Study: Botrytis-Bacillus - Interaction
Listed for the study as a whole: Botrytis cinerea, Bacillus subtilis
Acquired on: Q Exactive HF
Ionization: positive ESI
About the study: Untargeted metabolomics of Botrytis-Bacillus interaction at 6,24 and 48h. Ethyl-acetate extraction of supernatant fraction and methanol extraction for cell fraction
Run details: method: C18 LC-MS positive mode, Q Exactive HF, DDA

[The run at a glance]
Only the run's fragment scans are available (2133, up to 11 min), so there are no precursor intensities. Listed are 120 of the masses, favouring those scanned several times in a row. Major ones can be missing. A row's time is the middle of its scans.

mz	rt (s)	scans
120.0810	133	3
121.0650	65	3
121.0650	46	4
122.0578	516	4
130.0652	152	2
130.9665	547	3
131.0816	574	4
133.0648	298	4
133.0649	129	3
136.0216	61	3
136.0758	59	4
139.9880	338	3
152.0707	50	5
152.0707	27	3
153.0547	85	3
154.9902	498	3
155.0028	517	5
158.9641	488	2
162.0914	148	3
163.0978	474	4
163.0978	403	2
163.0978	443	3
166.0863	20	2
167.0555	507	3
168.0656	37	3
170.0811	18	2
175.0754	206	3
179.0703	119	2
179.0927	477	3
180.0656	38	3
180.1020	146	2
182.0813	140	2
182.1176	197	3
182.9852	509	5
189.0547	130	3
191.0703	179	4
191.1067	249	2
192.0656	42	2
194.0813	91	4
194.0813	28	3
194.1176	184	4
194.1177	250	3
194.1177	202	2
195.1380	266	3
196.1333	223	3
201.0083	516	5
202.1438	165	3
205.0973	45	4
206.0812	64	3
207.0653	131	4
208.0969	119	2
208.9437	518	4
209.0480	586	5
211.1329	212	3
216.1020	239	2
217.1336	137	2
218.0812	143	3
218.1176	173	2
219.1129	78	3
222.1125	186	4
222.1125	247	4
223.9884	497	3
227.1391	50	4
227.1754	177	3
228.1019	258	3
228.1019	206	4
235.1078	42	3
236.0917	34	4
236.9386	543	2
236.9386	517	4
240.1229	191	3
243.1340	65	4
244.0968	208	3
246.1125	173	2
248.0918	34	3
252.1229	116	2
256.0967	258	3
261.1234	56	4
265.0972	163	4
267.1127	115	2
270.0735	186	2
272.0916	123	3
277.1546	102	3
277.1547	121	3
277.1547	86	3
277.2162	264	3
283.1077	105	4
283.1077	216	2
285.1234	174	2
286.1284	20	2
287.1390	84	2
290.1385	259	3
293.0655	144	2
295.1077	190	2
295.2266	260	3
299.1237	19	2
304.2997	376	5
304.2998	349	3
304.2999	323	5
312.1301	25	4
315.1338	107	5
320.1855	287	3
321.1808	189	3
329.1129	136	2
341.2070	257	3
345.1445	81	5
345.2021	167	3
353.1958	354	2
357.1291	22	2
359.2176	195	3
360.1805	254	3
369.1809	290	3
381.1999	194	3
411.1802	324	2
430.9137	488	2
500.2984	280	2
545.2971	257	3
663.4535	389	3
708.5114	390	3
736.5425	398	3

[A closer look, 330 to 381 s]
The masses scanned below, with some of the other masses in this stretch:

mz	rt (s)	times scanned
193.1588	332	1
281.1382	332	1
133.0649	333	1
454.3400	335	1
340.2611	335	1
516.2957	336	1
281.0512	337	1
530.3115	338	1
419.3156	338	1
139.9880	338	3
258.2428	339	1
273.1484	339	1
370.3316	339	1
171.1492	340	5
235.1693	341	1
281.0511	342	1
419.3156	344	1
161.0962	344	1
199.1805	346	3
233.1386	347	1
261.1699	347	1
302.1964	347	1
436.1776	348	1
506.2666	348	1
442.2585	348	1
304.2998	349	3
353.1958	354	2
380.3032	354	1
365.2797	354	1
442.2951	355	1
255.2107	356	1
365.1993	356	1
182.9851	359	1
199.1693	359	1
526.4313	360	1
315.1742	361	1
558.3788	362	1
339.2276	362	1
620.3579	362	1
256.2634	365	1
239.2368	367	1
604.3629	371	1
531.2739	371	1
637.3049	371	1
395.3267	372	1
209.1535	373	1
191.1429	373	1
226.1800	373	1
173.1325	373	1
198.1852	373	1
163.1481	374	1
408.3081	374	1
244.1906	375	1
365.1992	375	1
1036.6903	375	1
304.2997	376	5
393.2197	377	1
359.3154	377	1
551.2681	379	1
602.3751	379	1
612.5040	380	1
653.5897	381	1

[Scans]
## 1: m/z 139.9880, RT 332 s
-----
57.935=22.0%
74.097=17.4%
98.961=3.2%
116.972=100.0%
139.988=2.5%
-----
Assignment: Reads as inorganic or metal-containing ion.

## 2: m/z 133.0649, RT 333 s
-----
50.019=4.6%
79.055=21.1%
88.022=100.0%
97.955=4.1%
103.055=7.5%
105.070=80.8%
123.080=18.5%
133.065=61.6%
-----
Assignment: Composition C9H9O+; not identified further.

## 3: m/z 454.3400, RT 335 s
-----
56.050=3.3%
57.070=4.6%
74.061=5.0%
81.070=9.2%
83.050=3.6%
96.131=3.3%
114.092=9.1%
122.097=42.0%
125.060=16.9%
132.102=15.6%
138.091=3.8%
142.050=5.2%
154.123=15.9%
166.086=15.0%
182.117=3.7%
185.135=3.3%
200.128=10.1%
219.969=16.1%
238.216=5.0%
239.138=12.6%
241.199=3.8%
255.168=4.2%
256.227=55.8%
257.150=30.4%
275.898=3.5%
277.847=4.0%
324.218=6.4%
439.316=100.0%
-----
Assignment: Low-mass fragments fit 154.123 C9H16NO+, 132.102 C6H14NO2+, 125.060 C7H9O2+, 122.097 C8H12N+, 114.092 C6H12NO+, 81.070 C6H9+.

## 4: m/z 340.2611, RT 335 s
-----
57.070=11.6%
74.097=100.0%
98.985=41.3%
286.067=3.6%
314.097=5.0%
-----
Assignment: Low-mass fragments fit 74.097 C4H12N+, 57.070 C4H9+.

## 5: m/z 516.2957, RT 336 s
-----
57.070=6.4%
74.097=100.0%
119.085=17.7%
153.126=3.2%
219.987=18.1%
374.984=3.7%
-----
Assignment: Best ion formula, uncertain: C29H42NO7+. Another ion of the same compound would help confirm this.
Annotated peaks:
- 119.085 = C9H11+
- 57.070 = C4H9+

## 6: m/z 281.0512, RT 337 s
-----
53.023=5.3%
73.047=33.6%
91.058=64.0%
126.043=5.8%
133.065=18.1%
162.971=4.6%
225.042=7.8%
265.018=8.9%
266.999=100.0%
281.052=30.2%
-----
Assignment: Reads as siloxane background ion.

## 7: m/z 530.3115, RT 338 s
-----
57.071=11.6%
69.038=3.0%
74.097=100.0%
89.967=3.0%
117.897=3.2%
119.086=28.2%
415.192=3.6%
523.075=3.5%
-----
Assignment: Formula candidates: C30H44NO7+ 0.55. If C30H44NO7+: assigned ions: 119.086 C9H11+, 74.097 C4H12N+, 57.071 C4H9+.

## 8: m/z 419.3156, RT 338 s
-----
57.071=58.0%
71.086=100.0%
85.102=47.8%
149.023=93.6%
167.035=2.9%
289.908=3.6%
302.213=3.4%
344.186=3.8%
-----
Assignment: Ion C26H43O4+, likely [M+H]+ of C26H42O4; structure open. Likely class: Benzene and substituted derivatives.
Annotated peaks:
- 149.023 = C8H5O3+
- 85.102 = C6H13+
- 71.086 = C5H11+
- 57.071 = C4H9+

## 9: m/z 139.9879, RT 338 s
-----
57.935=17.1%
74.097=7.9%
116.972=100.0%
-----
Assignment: Reads as inorganic or metal-containing ion. A better scan would help confirm this.

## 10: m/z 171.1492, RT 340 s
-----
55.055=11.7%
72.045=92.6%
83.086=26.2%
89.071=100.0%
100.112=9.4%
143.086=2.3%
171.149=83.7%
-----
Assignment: Ion C9H19N2O+, likely [M+H]+ of C9H18N2O; structure open.
Chance of each structure for C9H18N2O [M+H]+:
- 3-Cyclohexyl-1,1-dimethylurea, CN(C)C(=O)NC1CCCCC1, p=0.28
- none of these, p=0.72
Annotated peaks:
- 171.149 = C9H19N2O+ (precursor)
- 100.112 = C6H14N+ (C3H5NO lost)
- 89.071 = C3H9N2O+ (C6H10 lost)
- 83.086 = C6H11+ (C3H8N2O lost)
- 72.045 = C3H6NO+ (C6H13N lost)
- 55.055 = C4H7+

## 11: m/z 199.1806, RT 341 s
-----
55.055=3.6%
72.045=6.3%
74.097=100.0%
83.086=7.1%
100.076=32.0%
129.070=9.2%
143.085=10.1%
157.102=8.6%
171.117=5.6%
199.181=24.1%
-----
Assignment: Tentatively 3-cyclohexyl-1,1-diethylurea, CCN(CC)C(=O)NC1CCCCC1 or a related isomer (C11H22N2O, [M+H]+). Likely class: Organic carbonic acids and derivatives.
Chance of each structure for C11H22N2O [M+H]+:
- 3-cyclohexyl-1,1-diethylurea, CCN(CC)C(=O)NC1CCCCC1, p=0.37
- none of these, p=0.63
Annotated peaks:
- 199.181 = C11H23N2O+ (precursor)
- 100.076 = C5H10NO+ (C6H13N lost)
- 83.086 = C6H11+
- 74.097 = C4H12N+
- 72.045 = C3H6NO+

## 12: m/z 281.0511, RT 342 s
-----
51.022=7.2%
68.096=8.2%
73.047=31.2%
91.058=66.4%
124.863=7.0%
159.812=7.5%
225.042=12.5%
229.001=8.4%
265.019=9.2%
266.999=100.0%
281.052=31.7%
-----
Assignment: Reads as siloxane background ion.

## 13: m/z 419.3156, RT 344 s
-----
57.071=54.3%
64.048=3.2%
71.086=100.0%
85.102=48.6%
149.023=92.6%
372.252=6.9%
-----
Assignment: Ion C26H43O4+, likely [M+H]+ of C26H42O4; structure open. Likely class: Benzene and substituted derivatives.
Annotated peaks:
- 149.023 = C8H5O3+
- 85.102 = C6H13+
- 71.086 = C5H11+
- 57.071 = C4H9+

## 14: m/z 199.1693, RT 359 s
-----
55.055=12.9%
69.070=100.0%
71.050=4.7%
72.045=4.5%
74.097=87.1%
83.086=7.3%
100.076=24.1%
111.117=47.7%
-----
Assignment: Ion C12H23O2+, likely [M+H]+ of C12H22O2; structure open.
Annotated peaks:
- 111.117 = C8H15+ (C4H8O2 lost)
- 83.086 = C6H11+
- 71.050 = C4H7O+
- 69.070 = C5H9+
- 55.055 = C4H7+

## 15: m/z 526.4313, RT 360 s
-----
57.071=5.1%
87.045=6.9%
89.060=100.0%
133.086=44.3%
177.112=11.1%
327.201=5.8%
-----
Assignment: Ion C27H60NO8+, likely [M+NH4]+ of C27H56O8; structure open. Likely class: Organooxygen compounds.
Chance of each structure for C27H56O8 [M+NH4]+:
- CCCCCCCCCCCCCOCCOCCOCCOCCOCCOCCOCCO, p=0.19
- CCCCCCCCCCCC(C)OCCOCCOCCOCCOCCOCCOCCO (in silico), p=0.10
- none of these, p=0.71
Annotated peaks:
- 327.201 = C14H31O8+
- 87.045 = C4H7O2+
- 57.071 = C4H9+

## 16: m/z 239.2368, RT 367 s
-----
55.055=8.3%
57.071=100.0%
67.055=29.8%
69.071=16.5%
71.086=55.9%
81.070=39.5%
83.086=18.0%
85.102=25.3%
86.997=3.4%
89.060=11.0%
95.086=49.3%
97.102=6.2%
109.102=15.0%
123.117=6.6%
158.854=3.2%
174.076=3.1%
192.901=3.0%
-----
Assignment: Composition C16H31O+; not identified further. Likely class: Fatty Acyls.
Annotated peaks:
- 123.117 = C9H15+
- 109.102 = C8H13+
- 97.102 = C7H13+
- 95.086 = C7H11+
- 85.102 = C6H13+
- 83.086 = C6H11+
- 81.070 = C6H9+
- 71.086 = C5H11+
- 69.071 = C5H9+
- 67.055 = C5H7+
- 57.071 = C4H9+
- 55.055 = C4H7+

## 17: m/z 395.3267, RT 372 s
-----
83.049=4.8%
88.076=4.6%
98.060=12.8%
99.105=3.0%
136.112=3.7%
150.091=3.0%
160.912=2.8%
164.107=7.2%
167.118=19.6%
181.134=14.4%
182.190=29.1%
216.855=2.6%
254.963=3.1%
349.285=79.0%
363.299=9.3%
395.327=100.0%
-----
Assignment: Best ion formula, uncertain: C23H43N2O3+.
Annotated peaks:
- 395.327 = C23H43N2O3+ (precursor)
- 349.285 = C21H37N2O2+ (C2H6O lost)
- 182.190 = C12H24N+
- 181.134 = C10H17N2O+
- 167.118 = C9H15N2O+
- 164.107 = C10H14NO+
- 136.112 = C9H14N+
- 98.060 = C5H8NO+
- 88.076 = C4H10NO+
- 83.049 = C5H7O+

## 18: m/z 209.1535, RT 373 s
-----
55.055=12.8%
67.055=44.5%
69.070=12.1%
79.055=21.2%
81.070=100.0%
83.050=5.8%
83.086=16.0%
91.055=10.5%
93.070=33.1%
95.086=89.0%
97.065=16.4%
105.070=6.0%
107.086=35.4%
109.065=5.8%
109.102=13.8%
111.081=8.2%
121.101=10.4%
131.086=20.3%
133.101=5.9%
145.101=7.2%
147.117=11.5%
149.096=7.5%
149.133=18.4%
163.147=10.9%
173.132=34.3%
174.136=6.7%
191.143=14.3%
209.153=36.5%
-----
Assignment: Composition C13H21O2+; not identified further.
Annotated peaks:
- 209.153 = C13H21O2+ (precursor)
- 191.143 = C13H19O+ (H2O lost)
- 173.132 = C13H17+ (2 H2O lost)
- 149.133 = C11H17+ (C2H4O2 lost)
- 149.096 = C10H13O+ (C3H8O lost)
- 147.117 = C11H15+ (C2H6O2 lost)
- 145.101 = C11H13+
- 133.101 = C10H13+ (C3H8O2 lost)
- 131.086 = C10H11+
- 121.101 = C9H13+ (C4H8O2 lost)
- 111.081 = C7H11O+ (C6H10O lost)
- 109.102 = C8H13+
- 109.065 = C7H9O+
- 107.086 = C8H11+
- 105.070 = C8H9+
- 97.065 = C6H9O+
- 95.086 = C7H11+
- 93.070 = C7H9+
- 91.055 = C7H7+
- 83.086 = C6H11+
- 83.050 = C5H7O+
- 81.070 = C6H9+
- 79.055 = C6H7+
- 69.070 = C5H9+
- 67.055 = C5H7+
- 55.055 = C4H7+

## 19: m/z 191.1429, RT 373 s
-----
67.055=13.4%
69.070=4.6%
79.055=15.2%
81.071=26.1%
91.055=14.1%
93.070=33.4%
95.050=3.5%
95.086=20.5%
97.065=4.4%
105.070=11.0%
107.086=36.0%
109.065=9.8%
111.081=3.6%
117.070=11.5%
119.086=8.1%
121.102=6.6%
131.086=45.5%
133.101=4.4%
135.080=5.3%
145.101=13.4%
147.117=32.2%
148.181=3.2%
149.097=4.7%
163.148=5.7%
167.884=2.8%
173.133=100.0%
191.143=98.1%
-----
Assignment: Composition C13H19O+; not identified further.
Annotated peaks:
- 191.143 = C13H19O+ (precursor)
- 173.133 = C13H17+ (H2O lost)
- 163.148 = C12H19+ (CO lost)
- 149.097 = C10H13O+ (C3H6 lost)
- 147.117 = C11H15+ (C2H4O lost)
- 145.101 = C11H13+ (C2H6O lost)
- 135.080 = C9H11O+ (C4H8 lost)
- 133.101 = C10H13+ (C3H6O lost)
- 131.086 = C10H11+ (C3H8O lost)
- 121.102 = C9H13+ (C4H6O lost)
- 119.086 = C9H11+ (C4H8O lost)
- 117.070 = C9H9+ (C4H10O lost)
- 109.065 = C7H9O+ (C6H10 lost)
- 107.086 = C8H11+ (C5H8O lost)
- 105.070 = C8H9+ (C5H10O lost)
- 97.065 = C6H9O+ (C7H10 lost)
- 95.086 = C7H11+ (C6H8O lost)
- 93.070 = C7H9+ (C6H10O lost)
- 91.055 = C7H7+
- 81.071 = C6H9+
- 79.055 = C6H7+
- 69.070 = C5H9+
- 67.055 = C5H7+

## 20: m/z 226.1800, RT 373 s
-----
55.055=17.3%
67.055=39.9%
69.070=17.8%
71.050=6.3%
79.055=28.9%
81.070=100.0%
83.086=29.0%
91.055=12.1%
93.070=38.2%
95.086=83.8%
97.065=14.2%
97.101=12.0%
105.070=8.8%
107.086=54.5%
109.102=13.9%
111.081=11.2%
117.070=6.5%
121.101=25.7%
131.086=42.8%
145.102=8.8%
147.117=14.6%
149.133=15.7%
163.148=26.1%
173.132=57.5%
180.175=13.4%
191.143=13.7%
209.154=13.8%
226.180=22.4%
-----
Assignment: Composition C13H24NO2+; not identified further.
Annotated peaks:
- 226.180 = C13H24NO2+ (precursor)
- 209.154 = C13H21O2+ (NH3 lost)
- 191.143 = C13H19O+ (H2O + NH3 lost)
- 180.175 = C12H22N+ (CH2O2 lost)
- 173.132 = C13H17+ (2 H2O + NH3 lost)
- 163.148 = C12H19+ (CH5NO2 lost)
- 149.133 = C11H17+ (C2H7NO2 lost)
- 147.117 = C11H15+
- 145.102 = C11H13+
- 131.086 = C10H11+
- 121.101 = C9H13+
- 117.070 = C9H9+
- 111.081 = C7H11O+
- 109.102 = C8H13+
- 107.086 = C8H11+
- 105.070 = C8H9+
- 97.101 = C7H13+
- 97.065 = C6H9O+
- 95.086 = C7H11+
- 93.070 = C7H9+
- 91.055 = C7H7+
- 83.086 = C6H11+
- 81.070 = C6H9+
- 79.055 = C6H7+
- 71.050 = C4H7O+
- 69.070 = C5H9+
- 67.055 = C5H7+
- 55.055 = C4H7+

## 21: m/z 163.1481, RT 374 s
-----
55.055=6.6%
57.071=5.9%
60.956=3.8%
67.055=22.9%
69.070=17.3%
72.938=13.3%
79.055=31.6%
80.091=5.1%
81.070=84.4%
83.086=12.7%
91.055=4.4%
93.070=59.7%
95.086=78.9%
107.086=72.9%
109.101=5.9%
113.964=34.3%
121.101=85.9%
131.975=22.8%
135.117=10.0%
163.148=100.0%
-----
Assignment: Composition C12H19+; not identified further.
Annotated peaks:
- 163.148 = C12H19+ (precursor)
- 135.117 = C10H15+ (C2H4 lost)
- 121.101 = C9H13+ (C3H6 lost)
- 109.101 = C8H13+ (C4H6 lost)
- 107.086 = C8H11+ (C4H8 lost)
- 95.086 = C7H11+ (C5H8 lost)
- 93.070 = C7H9+ (C5H10 lost)
- 91.055 = C7H7+ (C5H12 lost)
- 83.086 = C6H11+ (C6H8 lost)
- 81.070 = C6H9+ (C6H10 lost)
- 79.055 = C6H7+ (C6H12 lost)
- 69.070 = C5H9+ (C7H10 lost)
- 67.055 = C5H7+ (C7H12 lost)
- 57.071 = C4H9+
- 55.055 = C4H7+

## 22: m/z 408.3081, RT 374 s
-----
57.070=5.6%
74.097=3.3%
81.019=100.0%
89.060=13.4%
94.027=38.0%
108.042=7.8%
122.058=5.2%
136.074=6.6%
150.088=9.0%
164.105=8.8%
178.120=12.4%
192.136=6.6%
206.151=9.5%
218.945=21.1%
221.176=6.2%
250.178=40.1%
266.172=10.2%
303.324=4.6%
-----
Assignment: Low-mass fragments fit 89.060 C4H9O2+, 57.070 C4H9+.

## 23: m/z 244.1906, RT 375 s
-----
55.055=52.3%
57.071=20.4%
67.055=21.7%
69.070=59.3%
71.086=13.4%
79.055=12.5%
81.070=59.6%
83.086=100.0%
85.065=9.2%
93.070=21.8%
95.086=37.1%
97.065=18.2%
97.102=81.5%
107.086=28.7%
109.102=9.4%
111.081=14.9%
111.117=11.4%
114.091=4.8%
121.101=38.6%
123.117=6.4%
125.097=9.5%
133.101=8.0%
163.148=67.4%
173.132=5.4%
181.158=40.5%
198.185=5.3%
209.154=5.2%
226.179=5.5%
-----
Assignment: Composition C13H26NO3+; not identified further. Likely class: Fatty Acyls.
Annotated peaks:
- 209.154 = C13H21O2+ (H2O + NH3 lost)
- 181.158 = C12H21O+ (CH5NO2 lost)
- 173.132 = C13H17+
- 163.148 = C12H19+
- 133.101 = C10H13+
- 125.097 = C8H13O+
- 123.117 = C9H15+
- 121.101 = C9H13+
- 114.091 = C6H12NO+
- 111.117 = C8H15+
- 111.081 = C7H11O+
- 109.102 = C8H13+
- 107.086 = C8H11+
- 97.102 = C7H13+
- 97.065 = C6H9O+
- 95.086 = C7H11+
- 93.070 = C7H9+
- 85.065 = C5H9O+
- 83.086 = C6H11+
- 81.070 = C6H9+
- 79.055 = C6H7+
- 71.086 = C5H11+
- 69.070 = C5H9+
- 67.055 = C5H7+
- 57.071 = C4H9+
- 55.055 = C4H7+

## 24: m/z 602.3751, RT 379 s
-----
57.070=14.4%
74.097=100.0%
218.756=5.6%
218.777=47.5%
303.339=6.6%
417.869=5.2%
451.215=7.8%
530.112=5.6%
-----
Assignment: Low-mass fragments fit 74.097 C4H12N+, 57.070 C4H9+.

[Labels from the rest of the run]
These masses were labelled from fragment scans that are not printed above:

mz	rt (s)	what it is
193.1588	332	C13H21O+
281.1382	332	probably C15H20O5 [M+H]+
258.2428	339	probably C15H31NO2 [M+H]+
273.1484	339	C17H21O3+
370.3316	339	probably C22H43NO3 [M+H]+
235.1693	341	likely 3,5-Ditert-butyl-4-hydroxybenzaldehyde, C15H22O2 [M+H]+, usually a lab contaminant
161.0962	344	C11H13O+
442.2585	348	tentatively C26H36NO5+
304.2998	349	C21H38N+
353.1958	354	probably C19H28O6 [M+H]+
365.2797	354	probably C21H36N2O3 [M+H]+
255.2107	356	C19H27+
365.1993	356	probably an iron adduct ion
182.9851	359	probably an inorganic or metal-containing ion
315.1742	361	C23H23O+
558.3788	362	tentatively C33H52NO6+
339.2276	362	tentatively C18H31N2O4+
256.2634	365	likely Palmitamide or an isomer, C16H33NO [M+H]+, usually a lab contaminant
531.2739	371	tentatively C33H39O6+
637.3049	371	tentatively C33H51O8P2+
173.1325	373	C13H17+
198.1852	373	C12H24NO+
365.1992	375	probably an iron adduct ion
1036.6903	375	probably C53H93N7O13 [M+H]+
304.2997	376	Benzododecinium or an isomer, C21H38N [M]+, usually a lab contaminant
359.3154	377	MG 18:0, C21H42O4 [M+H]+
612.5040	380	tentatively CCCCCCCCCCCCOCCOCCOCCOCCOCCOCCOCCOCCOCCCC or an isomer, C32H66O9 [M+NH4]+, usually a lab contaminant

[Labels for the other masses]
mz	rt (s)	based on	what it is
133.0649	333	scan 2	probably C9H9O+
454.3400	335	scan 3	no label
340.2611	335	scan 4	no label
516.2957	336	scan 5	tentatively C29H42NO7+
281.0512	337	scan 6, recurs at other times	probably a siloxane background ion (perhaps background, or a peak's tail)
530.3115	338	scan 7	no label
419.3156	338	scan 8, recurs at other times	probably C26H42O4 [M+H]+ (perhaps background, or a peak's tail)
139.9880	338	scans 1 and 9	probably an inorganic or metal-containing ion
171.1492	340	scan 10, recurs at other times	probably C9H18N2O [M+H]+ (perhaps background, or a peak's tail)
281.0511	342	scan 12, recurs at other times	probably a siloxane background ion (perhaps background, or a peak's tail)
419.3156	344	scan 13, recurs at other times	probably C26H42O4 [M+H]+ (perhaps background, or a peak's tail)
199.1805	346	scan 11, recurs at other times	tentatively 3-cyclohexyl-1,1-diethylurea or an isomer, C11H22N2O [M+H]+ (perhaps background, or a peak's tail)
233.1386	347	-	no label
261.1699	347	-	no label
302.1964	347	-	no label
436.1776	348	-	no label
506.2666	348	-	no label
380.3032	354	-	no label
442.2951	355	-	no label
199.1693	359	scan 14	probably C12H22O2 [M+H]+
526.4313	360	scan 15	probably C27H56O8 [M+NH4]+
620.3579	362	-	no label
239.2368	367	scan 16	C16H31O+
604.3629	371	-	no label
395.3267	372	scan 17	tentatively C23H43N2O3+
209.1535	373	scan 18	C13H21O2+
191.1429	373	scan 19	C13H19O+
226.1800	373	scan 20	C13H24NO2+
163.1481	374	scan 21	C12H19+
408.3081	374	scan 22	no label
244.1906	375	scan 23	C13H26NO3+
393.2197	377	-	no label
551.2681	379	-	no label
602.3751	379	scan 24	no label
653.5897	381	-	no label